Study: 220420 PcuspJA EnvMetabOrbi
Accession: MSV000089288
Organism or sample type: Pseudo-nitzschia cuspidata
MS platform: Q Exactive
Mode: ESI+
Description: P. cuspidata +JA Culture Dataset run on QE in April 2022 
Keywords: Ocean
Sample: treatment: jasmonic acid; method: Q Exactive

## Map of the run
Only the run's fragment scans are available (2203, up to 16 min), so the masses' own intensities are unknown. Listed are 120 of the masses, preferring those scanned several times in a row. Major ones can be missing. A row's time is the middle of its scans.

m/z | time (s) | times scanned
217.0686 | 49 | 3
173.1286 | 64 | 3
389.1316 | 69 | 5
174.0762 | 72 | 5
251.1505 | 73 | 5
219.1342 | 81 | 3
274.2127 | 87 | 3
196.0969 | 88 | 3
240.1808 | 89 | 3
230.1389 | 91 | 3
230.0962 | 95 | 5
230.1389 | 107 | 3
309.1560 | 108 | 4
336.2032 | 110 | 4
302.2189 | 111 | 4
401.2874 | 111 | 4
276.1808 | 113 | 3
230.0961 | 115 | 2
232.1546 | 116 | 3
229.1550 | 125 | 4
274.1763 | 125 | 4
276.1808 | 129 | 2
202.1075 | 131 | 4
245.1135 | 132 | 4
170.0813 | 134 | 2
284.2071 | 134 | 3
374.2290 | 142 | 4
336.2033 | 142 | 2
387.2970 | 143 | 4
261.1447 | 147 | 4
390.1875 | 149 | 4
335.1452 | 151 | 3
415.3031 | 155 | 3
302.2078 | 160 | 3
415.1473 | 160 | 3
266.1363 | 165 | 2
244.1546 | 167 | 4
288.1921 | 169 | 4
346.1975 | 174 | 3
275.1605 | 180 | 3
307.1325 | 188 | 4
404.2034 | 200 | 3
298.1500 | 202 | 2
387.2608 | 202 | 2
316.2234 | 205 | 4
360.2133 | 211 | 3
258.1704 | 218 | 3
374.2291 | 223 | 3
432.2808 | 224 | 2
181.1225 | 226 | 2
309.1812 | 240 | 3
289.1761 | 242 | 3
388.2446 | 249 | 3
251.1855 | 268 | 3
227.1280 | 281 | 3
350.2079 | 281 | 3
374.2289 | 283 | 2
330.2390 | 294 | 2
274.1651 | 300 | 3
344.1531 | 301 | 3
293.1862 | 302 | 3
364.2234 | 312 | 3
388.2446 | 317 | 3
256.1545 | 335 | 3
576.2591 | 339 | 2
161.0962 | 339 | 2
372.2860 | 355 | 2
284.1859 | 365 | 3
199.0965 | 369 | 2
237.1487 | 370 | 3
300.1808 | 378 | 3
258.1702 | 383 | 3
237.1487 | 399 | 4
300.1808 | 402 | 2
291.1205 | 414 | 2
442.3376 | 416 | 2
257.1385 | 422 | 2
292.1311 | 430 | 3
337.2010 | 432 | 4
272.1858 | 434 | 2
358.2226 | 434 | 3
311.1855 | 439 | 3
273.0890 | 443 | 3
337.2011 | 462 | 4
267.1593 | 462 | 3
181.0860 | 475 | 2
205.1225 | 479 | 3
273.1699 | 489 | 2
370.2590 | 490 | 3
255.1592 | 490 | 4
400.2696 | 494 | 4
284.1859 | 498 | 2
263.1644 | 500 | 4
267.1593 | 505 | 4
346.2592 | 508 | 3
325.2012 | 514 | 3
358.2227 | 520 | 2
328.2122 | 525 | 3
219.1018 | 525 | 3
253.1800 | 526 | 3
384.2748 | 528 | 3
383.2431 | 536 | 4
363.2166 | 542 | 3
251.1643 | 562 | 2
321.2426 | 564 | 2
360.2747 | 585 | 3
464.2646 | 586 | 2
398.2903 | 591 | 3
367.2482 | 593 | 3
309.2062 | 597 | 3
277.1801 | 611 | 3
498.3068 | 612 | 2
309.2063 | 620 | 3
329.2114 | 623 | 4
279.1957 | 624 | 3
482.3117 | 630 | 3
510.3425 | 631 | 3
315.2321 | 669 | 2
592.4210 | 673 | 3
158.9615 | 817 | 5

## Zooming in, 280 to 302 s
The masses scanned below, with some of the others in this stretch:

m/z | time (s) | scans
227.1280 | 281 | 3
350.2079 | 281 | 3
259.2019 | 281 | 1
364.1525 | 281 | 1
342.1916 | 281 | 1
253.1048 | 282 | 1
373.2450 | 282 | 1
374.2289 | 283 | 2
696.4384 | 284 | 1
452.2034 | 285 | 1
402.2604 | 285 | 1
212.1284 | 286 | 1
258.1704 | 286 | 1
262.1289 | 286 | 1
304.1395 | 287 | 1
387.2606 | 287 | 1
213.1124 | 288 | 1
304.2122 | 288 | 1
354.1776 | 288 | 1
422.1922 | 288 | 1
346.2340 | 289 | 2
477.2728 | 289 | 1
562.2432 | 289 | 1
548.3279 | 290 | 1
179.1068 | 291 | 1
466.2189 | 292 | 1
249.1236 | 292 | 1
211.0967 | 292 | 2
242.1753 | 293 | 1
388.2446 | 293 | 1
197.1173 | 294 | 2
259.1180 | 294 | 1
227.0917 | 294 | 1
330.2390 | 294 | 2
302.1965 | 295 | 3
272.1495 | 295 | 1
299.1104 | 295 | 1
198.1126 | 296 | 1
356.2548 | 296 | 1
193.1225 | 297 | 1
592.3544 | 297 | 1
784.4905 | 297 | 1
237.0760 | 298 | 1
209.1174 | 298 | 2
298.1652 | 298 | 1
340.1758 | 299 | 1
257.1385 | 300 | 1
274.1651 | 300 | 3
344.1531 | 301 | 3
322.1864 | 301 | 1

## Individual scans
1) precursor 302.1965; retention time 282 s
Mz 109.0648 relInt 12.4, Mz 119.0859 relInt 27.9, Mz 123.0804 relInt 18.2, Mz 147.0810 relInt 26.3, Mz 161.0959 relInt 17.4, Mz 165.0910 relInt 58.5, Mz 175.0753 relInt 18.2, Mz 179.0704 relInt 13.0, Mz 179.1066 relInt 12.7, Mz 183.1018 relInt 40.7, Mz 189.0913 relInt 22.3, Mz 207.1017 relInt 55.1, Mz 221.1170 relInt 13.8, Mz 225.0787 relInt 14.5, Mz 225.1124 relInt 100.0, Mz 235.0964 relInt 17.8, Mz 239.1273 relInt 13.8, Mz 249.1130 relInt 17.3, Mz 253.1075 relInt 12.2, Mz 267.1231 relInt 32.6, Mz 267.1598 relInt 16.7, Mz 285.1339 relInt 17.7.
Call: C15H28NO5+; most likely C15H24O5 as [M+NH4]+. No structure assigned. Confidence 0.75.
Fragment ions: 109.0648 C7H9O+ | 119.0859 C9H11+ | 147.0810 C10H11O+ | 161.0959 C11H13O+ | 165.0910 C10H13O2+ | 183.1018 C10H15O3+ | 189.0913 C12H13O2+ | 207.1017 C12H15O3+ | 221.1170 C13H17O3+ | 225.1124 C12H17O4+ | 239.1273 C13H19O4+ | 267.1598 C15H23O4+

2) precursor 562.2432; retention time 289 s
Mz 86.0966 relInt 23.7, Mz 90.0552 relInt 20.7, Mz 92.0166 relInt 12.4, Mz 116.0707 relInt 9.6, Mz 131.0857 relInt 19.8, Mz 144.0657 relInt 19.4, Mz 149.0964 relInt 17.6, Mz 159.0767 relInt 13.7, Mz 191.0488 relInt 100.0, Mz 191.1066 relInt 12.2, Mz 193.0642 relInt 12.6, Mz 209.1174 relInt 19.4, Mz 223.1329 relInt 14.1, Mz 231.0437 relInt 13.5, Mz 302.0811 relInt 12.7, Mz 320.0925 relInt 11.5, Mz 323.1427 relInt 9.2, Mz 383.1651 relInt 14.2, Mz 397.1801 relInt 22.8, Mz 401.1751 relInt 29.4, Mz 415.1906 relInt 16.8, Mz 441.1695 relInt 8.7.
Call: Small ions: 159.0767 C6H11N2O3+, 149.0964 C10H13O+, 144.0657 C6H10NO3+, 131.0857 C10H11+, 116.0707 C5H10NO2+, 90.0552 C3H8NO2+, 86.0966 C5H12N+. Candidate ion formulas, none certain: C24H40N3O10S+, score 0.09.

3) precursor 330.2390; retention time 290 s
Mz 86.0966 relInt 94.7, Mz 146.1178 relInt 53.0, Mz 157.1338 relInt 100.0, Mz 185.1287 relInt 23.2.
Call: C16H32N3O4+; most likely C16H31N3O4 as [M+H]+. No structure assigned. Confidence 0.99. Class: Polypeptides.
Fragment ions: 86.0966 C5H12N+ | 146.1178 C7H16NO2+ | 157.1338 C8H17N2O+ | 185.1287 C9H17N2O2+

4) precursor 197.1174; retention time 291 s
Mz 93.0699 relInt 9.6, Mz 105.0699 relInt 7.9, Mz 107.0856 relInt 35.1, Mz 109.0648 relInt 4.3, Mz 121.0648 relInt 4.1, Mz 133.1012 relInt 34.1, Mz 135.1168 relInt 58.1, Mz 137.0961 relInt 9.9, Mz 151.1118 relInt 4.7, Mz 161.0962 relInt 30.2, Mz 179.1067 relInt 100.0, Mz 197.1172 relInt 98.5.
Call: C11H16O3, seen as [M+H]+. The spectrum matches Loliolide, CC1(C)CC(O)CC2(C)OC(=O)C=C12 (MSI level 2). (Benzofurans).
Fragment ions: 93.0699 C7H9+ | 105.0699 C8H9+ | 107.0856 C8H11+ | 109.0648 C7H9O+ | 121.0648 C8H9O+ | 135.1168 C10H15+ | 137.0961 C9H13O+ | 151.1118 C10H15O+ | 161.0962 C11H13O+ | 179.1067 C11H15O2+ | 197.1172 C11H17O3+ (precursor)

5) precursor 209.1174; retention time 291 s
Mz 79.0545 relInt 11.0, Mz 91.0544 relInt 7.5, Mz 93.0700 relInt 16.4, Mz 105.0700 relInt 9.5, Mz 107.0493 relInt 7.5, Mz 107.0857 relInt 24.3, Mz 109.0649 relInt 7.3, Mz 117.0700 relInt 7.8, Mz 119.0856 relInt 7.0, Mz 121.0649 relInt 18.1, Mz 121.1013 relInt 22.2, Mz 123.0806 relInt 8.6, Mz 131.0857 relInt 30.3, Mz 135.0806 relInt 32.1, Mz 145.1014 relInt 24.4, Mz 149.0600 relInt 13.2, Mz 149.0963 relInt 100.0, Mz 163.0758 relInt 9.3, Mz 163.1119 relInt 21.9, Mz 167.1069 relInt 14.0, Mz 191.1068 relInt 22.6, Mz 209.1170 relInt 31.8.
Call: Composition C12H17O3+; not identified further. Confidence 1.00.
Fragment ions: 79.0545 C6H7+ | 91.0544 C7H7+ | 93.0700 C7H9+ | 105.0700 C8H9+ | 107.0493 C7H7O+ | 107.0857 C8H11+ | 109.0649 C7H9O+ | 117.0700 C9H9+ | 119.0856 C9H11+ | 121.0649 C8H9O+ | 131.0857 C10H11+ | 135.0806 C9H11O+ | 145.1014 C11H13+ | 149.0600 C9H9O2+ | 149.0963 C10H13O+ | 163.0758 C10H11O2+ | 163.1119 C11H15O+ | 167.1069 C10H15O2+ | 191.1068 C12H15O2+ | 209.1170 C12H17O3+ (precursor)

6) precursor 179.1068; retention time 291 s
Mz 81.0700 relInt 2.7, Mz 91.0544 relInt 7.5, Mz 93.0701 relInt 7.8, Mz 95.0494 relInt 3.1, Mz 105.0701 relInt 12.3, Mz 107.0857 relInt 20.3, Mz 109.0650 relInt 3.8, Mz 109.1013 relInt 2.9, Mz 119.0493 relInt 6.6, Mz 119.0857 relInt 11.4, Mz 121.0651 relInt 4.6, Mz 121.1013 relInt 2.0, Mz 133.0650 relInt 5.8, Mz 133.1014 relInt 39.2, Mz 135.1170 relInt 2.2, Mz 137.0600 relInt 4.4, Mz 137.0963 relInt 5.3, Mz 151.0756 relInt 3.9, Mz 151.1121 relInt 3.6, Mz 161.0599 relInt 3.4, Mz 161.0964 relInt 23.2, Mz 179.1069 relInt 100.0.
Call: Composition C11H15O2+; not identified further. Confidence 1.00.
Fragment ions: 81.0700 C6H9+ | 91.0544 C7H7+ | 93.0701 C7H9+ | 95.0494 C6H7O+ | 105.0701 C8H9+ | 107.0857 C8H11+ | 109.0650 C7H9O+ | 109.1013 C8H13+ | 119.0493 C8H7O+ | 119.0857 C9H11+ | 121.0651 C8H9O+ | 133.0650 C9H9O+ | 135.1170 C10H15+ | 137.0600 C8H9O2+ | 137.0963 C9H13O+ | 151.0756 C9H11O2+ | 151.1121 C10H15O+ | 161.0964 C11H13O+ | 179.1069 C11H15O2+ (precursor)

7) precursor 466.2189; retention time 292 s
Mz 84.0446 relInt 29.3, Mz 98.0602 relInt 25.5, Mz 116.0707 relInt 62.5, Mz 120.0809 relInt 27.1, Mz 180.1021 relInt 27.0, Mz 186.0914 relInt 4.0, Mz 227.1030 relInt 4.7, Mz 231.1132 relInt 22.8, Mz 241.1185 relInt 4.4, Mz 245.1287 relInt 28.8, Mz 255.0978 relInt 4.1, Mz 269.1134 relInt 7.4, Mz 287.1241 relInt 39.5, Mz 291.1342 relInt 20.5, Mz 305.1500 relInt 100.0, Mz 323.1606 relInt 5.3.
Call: C22H32N3O8+; most likely C22H31N3O8 as [M+H]+. No structure assigned. Confidence 0.99.
Fragment ions: 84.0446 C4H6NO+ | 98.0602 C5H8NO+ | 116.0707 C5H10NO2+ | 120.0809 C8H10N+ | 180.1021 C10H14NO2+ | 186.0914 C12H12NO+ | 227.1030 C10H15N2O4+ | 231.1132 C13H15N2O2+ | 241.1185 C11H17N2O4+ | 245.1287 C14H17N2O2+ | 255.0978 C11H15N2O5+ | 269.1134 C12H17N2O5+ | 287.1241 C12H19N2O6+ | 291.1342 C15H19N2O4+ | 305.1500 C16H21N2O4+ | 323.1606 C16H23N2O5+

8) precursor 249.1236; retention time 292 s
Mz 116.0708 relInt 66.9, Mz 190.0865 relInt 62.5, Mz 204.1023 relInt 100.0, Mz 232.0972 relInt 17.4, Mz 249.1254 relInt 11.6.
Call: C13H17N2O3+; most likely C13H16N2O3 as [M+H]+. No structure assigned. Confidence 0.90.
Fragment ions: 116.0708 C5H10NO2+ | 190.0865 C11H12NO2+ | 204.1023 C12H14NO2+ | 232.0972 C13H14NO3+ | 249.1254 C13H17N2O3+ (precursor)
Candidates for C13H16N2O3 [M+H]+, with the chance of each: 30% 2-(5-methoxy-1,3-dimethyl-2-oxoindol-3-yl)acetamide, COc1ccc2c(c1)C(C)(CC(N)=O)C(=O)N2C | 70% other

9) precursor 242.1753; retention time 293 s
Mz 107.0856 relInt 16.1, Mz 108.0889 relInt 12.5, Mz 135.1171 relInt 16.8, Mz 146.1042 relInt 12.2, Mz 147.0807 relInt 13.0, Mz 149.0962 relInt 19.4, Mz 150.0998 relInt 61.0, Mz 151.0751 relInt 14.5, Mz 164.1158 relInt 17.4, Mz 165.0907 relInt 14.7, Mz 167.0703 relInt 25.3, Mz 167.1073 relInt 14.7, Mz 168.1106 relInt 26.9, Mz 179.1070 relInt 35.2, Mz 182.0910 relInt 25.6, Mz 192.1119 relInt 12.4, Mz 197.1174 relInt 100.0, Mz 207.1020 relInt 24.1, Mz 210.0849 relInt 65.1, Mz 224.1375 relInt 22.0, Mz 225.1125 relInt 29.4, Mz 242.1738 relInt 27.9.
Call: Best ion formula, uncertain: C13H24NO3+. Much of the strong signal is not assigned to this ion.

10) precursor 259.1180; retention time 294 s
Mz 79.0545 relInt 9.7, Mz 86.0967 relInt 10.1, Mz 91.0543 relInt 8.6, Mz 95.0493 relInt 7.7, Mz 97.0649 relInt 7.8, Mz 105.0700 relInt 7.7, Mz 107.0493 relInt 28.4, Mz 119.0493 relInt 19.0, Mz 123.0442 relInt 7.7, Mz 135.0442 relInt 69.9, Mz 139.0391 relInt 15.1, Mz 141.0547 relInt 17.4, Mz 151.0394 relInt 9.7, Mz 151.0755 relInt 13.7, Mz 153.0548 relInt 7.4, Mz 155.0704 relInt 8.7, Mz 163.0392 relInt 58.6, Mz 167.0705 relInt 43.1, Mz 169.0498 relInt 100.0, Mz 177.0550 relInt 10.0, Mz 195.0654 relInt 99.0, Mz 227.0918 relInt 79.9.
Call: Neutral losses: CH4O to 227.0918. Small ions: 169.0498 C8H9O4+, 167.0705 C9H11O3+, 155.0704 C8H11O3+, 153.0548 C8H9O3+, 151.0755 C9H11O2+, 141.0547 C7H9O3+, 139.0391 C7H7O3+, 123.0442 C7H7O2+, 107.0493 C7H7O+, 105.0700 C8H9+, 97.0649 C6H9O+, 95.0493 C6H7O+, 91.0543 C7H7+, 86.0967 C5H12N+, 79.0545 C6H7+.

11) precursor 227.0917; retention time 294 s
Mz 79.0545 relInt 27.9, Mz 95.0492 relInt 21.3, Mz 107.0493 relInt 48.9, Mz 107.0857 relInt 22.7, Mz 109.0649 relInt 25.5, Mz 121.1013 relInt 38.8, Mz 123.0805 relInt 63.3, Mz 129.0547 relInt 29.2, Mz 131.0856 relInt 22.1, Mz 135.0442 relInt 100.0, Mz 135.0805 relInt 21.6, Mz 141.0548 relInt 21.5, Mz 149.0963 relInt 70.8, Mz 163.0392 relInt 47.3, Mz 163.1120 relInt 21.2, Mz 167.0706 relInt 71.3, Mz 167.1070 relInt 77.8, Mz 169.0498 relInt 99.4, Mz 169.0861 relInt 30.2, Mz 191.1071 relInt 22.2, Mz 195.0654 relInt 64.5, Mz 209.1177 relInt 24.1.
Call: C11H15O5+; most likely C11H14O5 as [M+H]+. No structure assigned. Confidence 0.71.
Fragment ions: 79.0545 C6H7+ | 95.0492 C6H7O+ | 107.0493 C7H7O+ | 107.0857 C8H11+ | 109.0649 C7H9O+ | 129.0547 C6H9O3+ | 131.0856 C10H11+ | 135.0442 C8H7O2+ | 135.0805 C9H11O+ | 141.0548 C7H9O3+ | 149.0963 C10H13O+ | 163.0392 C9H7O3+ | 167.0706 C9H11O3+ | 169.0498 C8H9O4+ | 169.0861 C9H13O3+ | 195.0654 C10H11O4+
Candidates for C11H14O5 [M+H]+, with the chance of each: 13% Sarracenin, COC(=O)C1=COC2OC3CC1C2C(C)O3 | 5% COC(=O)C1=COC(C)C2COC(=O)CC12 | 5% COc1cc(=O)oc2c1C(OC)OC(C)C2 (in silico) | 4% COC(=O)C1=COC(OC)C2CC(=O)CC12 | 73% other

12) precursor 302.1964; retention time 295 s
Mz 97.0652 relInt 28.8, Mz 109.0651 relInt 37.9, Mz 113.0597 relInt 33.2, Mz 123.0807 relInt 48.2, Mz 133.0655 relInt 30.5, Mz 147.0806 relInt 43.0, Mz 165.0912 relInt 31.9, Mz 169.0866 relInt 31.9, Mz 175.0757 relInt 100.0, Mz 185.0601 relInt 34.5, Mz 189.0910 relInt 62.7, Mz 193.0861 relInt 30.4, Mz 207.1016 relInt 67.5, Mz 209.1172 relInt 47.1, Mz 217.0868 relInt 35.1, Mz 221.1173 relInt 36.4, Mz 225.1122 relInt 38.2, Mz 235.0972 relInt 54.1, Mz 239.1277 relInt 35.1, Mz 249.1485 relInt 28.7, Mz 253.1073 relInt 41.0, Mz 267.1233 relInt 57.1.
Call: C15H28NO5+; most likely C15H24O5 as [M+NH4]+. No structure assigned. Confidence 0.75.
Fragment ions: 97.0652 C6H9O+ | 109.0651 C7H9O+ | 113.0597 C6H9O2+ | 133.0655 C9H9O+ | 147.0806 C10H11O+ | 165.0912 C10H13O2+ | 169.0866 C9H13O3+ | 189.0910 C12H13O2+ | 207.1016 C12H15O3+ | 209.1172 C12H17O3+ | 221.1173 C13H17O3+ | 225.1122 C12H17O4+ | 239.1277 C13H19O4+ | 249.1485 C15H21O3+

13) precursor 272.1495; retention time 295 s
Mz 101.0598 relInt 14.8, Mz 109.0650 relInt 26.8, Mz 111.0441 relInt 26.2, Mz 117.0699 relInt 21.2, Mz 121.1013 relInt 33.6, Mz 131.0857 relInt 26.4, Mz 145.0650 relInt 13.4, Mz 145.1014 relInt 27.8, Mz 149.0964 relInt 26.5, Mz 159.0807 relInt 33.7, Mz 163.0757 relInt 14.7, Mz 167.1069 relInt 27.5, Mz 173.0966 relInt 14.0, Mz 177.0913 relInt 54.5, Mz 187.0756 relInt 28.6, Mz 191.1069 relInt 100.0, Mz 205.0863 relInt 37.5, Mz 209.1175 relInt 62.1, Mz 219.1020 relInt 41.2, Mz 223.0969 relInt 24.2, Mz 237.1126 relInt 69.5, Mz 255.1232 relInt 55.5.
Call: C13H22NO5+; most likely C13H18O5 as [M+NH4]+. No structure assigned. Confidence 0.97.
Fragment ions: 101.0598 C5H9O2+ | 109.0650 C7H9O+ | 111.0441 C6H7O2+ | 117.0699 C9H9+ | 131.0857 C10H11+ | 145.0650 C10H9O+ | 145.1014 C11H13+ | 149.0964 C10H13O+ | 159.0807 C11H11O+ | 163.0757 C10H11O2+ | 167.1069 C10H15O2+ | 173.0966 C12H13O+ | 177.0913 C11H13O2+ | 187.0756 C12H11O2+ | 191.1069 C12H15O2+ | 205.0863 C12H13O3+ | 209.1175 C12H17O3+ | 219.1020 C13H15O3+ | 223.0969 C12H15O4+ | 237.1126 C13H17O4+ | 255.1232 C13H19O5+

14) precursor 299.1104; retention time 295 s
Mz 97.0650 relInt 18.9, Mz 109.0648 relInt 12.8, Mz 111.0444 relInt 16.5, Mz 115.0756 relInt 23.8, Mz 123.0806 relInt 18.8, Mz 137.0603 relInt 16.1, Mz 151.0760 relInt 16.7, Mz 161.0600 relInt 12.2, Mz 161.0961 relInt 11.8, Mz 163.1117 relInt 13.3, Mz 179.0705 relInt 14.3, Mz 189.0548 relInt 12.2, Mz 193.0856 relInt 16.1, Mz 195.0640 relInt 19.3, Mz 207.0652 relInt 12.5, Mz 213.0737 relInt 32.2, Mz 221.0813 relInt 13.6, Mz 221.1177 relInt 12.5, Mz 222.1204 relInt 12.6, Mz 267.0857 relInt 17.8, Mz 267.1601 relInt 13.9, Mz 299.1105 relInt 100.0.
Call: Best ion formula, uncertain: C12H20NaO7+. This ion alone may not settle the call. Confidence 0.79.
Fragment ions: 97.0650 C6H9O+ | 109.0648 C7H9O+ | 111.0444 C6H7O2+ | 115.0756 C6H11O2+ | 137.0603 C8H9O2+ | 151.0760 C9H11O2+ | 161.0600 C10H9O2+ | 161.0961 C11H13O+ | 163.1117 C11H15O+ | 179.0705 C10H11O3+ | 189.0548 C11H9O3+ | 193.0856 C11H13O3+ | 207.0652 C11H11O4+ | 213.0737 C8H14NaO5+ | 221.0813 C12H13O4+ | 299.1105 C12H20NaO7+ (precursor)

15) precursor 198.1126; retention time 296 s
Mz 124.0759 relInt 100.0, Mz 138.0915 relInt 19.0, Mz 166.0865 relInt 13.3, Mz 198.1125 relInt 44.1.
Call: C10H16NO3+; most likely C10H15NO3 as [M+H]+. No structure assigned. Confidence 0.73.
Fragment ions: 124.0759 C7H10NO+ | 138.0915 C8H12NO+ | 166.0865 C9H12NO2+ | 198.1125 C10H16NO3+ (precursor)

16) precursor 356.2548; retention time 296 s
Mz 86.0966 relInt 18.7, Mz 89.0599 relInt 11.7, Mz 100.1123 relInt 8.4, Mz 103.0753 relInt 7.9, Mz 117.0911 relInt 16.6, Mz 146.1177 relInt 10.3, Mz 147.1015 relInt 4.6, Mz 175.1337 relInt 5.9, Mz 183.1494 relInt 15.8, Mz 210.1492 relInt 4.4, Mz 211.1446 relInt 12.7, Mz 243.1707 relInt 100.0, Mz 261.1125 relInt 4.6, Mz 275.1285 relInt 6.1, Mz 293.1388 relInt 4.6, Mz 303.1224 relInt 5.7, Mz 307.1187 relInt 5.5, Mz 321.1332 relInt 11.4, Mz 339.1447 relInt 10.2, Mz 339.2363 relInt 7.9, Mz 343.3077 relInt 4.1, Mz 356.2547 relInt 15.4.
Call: C18H34N3O4+; most likely C18H33N3O4 as [M+H]+. No structure assigned. Confidence 0.94.
Fragment ions: 86.0966 C5H12N+ | 100.1123 C6H14N+ | 103.0753 C5H11O2+ | 117.0911 C6H13O2+ | 146.1177 C7H16NO2+ | 147.1015 C7H15O3+ | 175.1337 C9H19O3+ | 183.1494 C10H19N2O+ | 210.1492 C12H20NO2+ | 211.1446 C11H19N2O2+ | 243.1707 C12H23N2O3+ | 356.2547 C18H34N3O4+ (precursor)

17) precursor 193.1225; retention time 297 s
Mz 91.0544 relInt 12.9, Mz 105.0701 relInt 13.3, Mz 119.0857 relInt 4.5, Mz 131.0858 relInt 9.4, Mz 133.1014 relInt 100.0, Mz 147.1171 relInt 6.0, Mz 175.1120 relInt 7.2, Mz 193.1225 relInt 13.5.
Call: Composition C12H17O2+; not identified further. Confidence 1.00.
Fragment ions: 91.0544 C7H7+ | 105.0701 C8H9+ | 119.0857 C9H11+ | 131.0858 C10H11+ | 147.1171 C11H15+ | 175.1120 C12H15O+ | 193.1225 C12H17O2+ (precursor)

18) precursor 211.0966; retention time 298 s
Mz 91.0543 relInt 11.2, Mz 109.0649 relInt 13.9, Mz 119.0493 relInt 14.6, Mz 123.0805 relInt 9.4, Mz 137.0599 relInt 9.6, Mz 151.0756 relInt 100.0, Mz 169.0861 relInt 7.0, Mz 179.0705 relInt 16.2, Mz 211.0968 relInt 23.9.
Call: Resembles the [M+H]+ spectrum of 1-(2-hydroxy-4,6-dimethoxyphenyl)-2-methoxyethan-1-one (COCC(=O)c1c(O)cc(OC)cc1OC, m/z 227.0914); the precursor differs by -O. 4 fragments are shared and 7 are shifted. So [M+H]+ of C11H14O4. Reads as one oxygen fewer (a deoxy form). The link is tentative.
Fragment ions: 91.0543 C7H7+ | 109.0649 C7H9O+ | 119.0493 C8H7O+ | 137.0599 C8H9O2+ | 151.0756 C9H11O2+ | 179.0705 C10H11O3+ | 211.0968 C11H15O4+ (precursor)

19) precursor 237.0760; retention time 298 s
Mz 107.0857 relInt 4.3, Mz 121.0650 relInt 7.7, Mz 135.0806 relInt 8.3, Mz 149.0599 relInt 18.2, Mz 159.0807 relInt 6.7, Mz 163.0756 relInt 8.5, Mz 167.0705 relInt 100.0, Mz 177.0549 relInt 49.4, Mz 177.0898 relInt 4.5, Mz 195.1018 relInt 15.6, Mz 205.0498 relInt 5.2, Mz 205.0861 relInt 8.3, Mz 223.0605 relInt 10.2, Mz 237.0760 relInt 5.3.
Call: Composition C12H13O5+; not identified further. Confidence 1.00.
Fragment ions: 107.0857 C8H11+ | 121.0650 C8H9O+ | 135.0806 C9H11O+ | 149.0599 C9H9O2+ | 159.0807 C11H11O+ | 163.0756 C10H11O2+ | 167.0705 C9H11O3+ | 177.0549 C10H9O3+ | 205.0498 C11H9O4+ | 223.0605 C11H11O5+ | 237.0760 C12H13O5+ (precursor)

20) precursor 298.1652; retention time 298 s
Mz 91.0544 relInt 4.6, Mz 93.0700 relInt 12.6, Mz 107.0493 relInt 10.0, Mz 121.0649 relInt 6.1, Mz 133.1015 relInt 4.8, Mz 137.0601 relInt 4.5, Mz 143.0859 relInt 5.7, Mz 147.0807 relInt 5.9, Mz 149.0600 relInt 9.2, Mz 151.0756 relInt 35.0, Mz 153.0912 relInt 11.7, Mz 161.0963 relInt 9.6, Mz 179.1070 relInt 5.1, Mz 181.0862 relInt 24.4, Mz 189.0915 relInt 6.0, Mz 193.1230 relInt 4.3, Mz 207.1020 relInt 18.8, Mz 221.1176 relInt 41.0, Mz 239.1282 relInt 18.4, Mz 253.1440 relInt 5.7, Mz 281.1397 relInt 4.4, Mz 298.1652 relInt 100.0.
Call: Composition C15H24NO5+; not identified further. Confidence 1.00.
Fragment ions: 91.0544 C7H7+ | 93.0700 C7H9+ | 107.0493 C7H7O+ | 121.0649 C8H9O+ | 137.0601 C8H9O2+ | 143.0859 C11H11+ | 147.0807 C10H11O+ | 149.0600 C9H9O2+ | 151.0756 C9H11O2+ | 153.0912 C9H13O2+ | 161.0963 C11H13O+ | 179.1070 C11H15O2+ | 181.0862 C10H13O3+ | 189.0915 C12H13O2+ | 193.1230 C12H17O2+ | 207.1020 C12H15O3+ | 221.1176 C13H17O3+ | 239.1282 C13H19O4+ | 253.1440 C14H21O4+ | 298.1652 C15H24NO5+ (precursor)

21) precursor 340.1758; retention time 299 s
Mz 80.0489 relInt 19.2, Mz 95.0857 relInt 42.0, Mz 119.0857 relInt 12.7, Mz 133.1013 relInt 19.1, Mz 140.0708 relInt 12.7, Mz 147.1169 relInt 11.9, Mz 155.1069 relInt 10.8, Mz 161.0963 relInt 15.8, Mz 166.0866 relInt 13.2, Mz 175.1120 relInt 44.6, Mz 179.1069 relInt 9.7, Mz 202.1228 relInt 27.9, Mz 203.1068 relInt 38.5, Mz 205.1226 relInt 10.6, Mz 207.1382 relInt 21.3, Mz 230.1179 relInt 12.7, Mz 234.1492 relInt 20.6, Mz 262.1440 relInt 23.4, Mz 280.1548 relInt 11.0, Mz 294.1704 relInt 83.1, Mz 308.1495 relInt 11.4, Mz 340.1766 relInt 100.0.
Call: C17H26NO6+; most likely C17H25NO6 as [M+H]+. No structure assigned. Confidence 0.97. Class: Carboxylic acids and derivatives.
Fragment ions: 80.0489 C5H6N+ | 95.0857 C7H11+ | 119.0857 C9H11+ | 140.0708 C7H10NO2+ | 147.1169 C11H15+ | 155.1069 C9H15O2+ | 161.0963 C11H13O+ | 166.0866 C9H12NO2+ | 175.1120 C12H15O+ | 179.1069 C11H15O2+ | 202.1228 C13H16NO+ | 203.1068 C13H15O2+ | 205.1226 C13H17O2+ | 207.1382 C13H19O2+ | 230.1179 C14H16NO2+ | 234.1492 C14H20NO2+ | 262.1440 C15H20NO3+ | 280.1548 C15H22NO4+ | 294.1704 C16H24NO4+ | 308.1495 C16H22NO5+ | 340.1766 C17H26NO6+ (precursor)

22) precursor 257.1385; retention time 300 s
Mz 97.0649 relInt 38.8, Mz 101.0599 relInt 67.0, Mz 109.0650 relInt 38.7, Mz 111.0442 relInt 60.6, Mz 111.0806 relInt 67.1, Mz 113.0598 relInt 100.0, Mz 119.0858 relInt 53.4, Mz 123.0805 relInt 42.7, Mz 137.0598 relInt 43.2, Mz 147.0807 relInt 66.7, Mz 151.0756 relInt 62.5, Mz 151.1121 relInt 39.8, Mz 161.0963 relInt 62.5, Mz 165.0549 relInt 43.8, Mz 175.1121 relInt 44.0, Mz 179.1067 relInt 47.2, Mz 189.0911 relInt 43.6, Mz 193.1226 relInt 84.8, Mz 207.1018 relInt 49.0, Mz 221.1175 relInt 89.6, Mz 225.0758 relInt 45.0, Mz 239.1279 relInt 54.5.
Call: Composition C13H21O5+; not identified further. Confidence 1.00.
Fragment ions: 97.0649 C6H9O+ | 101.0599 C5H9O2+ | 109.0650 C7H9O+ | 111.0442 C6H7O2+ | 111.0806 C7H11O+ | 113.0598 C6H9O2+ | 119.0858 C9H11+ | 137.0598 C8H9O2+ | 147.0807 C10H11O+ | 151.0756 C9H11O2+ | 151.1121 C10H15O+ | 161.0963 C11H13O+ | 175.1121 C12H15O+ | 179.1067 C11H15O2+ | 189.0911 C12H13O2+ | 193.1226 C12H17O2+ | 207.1018 C12H15O3+ | 221.1175 C13H17O3+ | 239.1279 C13H19O4+

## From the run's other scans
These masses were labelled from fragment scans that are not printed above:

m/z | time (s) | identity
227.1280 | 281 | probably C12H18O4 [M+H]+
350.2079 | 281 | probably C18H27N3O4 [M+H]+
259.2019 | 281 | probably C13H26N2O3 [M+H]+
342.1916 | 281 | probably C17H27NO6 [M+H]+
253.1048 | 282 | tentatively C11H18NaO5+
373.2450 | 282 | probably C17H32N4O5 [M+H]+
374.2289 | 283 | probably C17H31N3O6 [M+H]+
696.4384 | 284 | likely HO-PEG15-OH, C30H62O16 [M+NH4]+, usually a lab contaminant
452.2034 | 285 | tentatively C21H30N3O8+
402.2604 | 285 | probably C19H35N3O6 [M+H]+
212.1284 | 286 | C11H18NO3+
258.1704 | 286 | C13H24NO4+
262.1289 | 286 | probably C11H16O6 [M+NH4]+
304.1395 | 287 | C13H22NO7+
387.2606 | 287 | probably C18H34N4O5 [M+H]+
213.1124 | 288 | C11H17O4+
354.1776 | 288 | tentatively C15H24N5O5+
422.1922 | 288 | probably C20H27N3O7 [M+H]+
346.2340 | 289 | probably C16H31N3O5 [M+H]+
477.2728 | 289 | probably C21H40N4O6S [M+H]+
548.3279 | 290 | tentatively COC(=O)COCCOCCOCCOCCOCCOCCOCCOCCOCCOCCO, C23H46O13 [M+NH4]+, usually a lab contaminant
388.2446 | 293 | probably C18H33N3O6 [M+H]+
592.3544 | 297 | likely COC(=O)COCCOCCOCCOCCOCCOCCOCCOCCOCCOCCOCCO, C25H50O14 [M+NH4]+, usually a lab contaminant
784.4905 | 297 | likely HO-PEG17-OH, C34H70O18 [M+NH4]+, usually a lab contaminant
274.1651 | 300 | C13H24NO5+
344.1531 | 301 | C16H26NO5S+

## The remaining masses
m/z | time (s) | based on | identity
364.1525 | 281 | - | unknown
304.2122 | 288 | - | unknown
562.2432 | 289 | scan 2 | unknown
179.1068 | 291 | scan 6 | C11H15O2+
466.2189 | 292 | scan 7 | probably C22H31N3O8 [M+H]+
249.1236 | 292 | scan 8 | probably C13H16N2O3 [M+H]+
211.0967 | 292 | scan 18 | probably C11H14O4 [M+H]+
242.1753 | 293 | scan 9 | tentatively C13H24NO3+ (the spectrum may be mixed)
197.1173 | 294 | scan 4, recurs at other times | putatively Loliolide, C11H16O3 [M+H]+ (perhaps background, or a peak's tail)
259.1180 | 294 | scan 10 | unknown
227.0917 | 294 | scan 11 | probably C11H14O5 [M+H]+
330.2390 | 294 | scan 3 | probably C16H31N3O4 [M+H]+
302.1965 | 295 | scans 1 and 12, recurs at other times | probably C15H24O5 [M+NH4]+ (perhaps background, or a peak's tail)
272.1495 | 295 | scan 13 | probably C13H18O5 [M+NH4]+
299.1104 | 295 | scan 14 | tentatively C12H20NaO7+
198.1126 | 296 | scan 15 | probably C10H15NO3 [M+H]+
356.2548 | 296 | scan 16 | probably C18H33N3O4 [M+H]+
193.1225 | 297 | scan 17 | C12H17O2+
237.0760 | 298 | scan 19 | C12H13O5+
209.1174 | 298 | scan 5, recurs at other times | C12H17O3+ (perhaps background, or a peak's tail)
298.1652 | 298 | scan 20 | C15H24NO5+
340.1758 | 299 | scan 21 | probably C17H25NO6 [M+H]+
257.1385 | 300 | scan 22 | C13H21O5+
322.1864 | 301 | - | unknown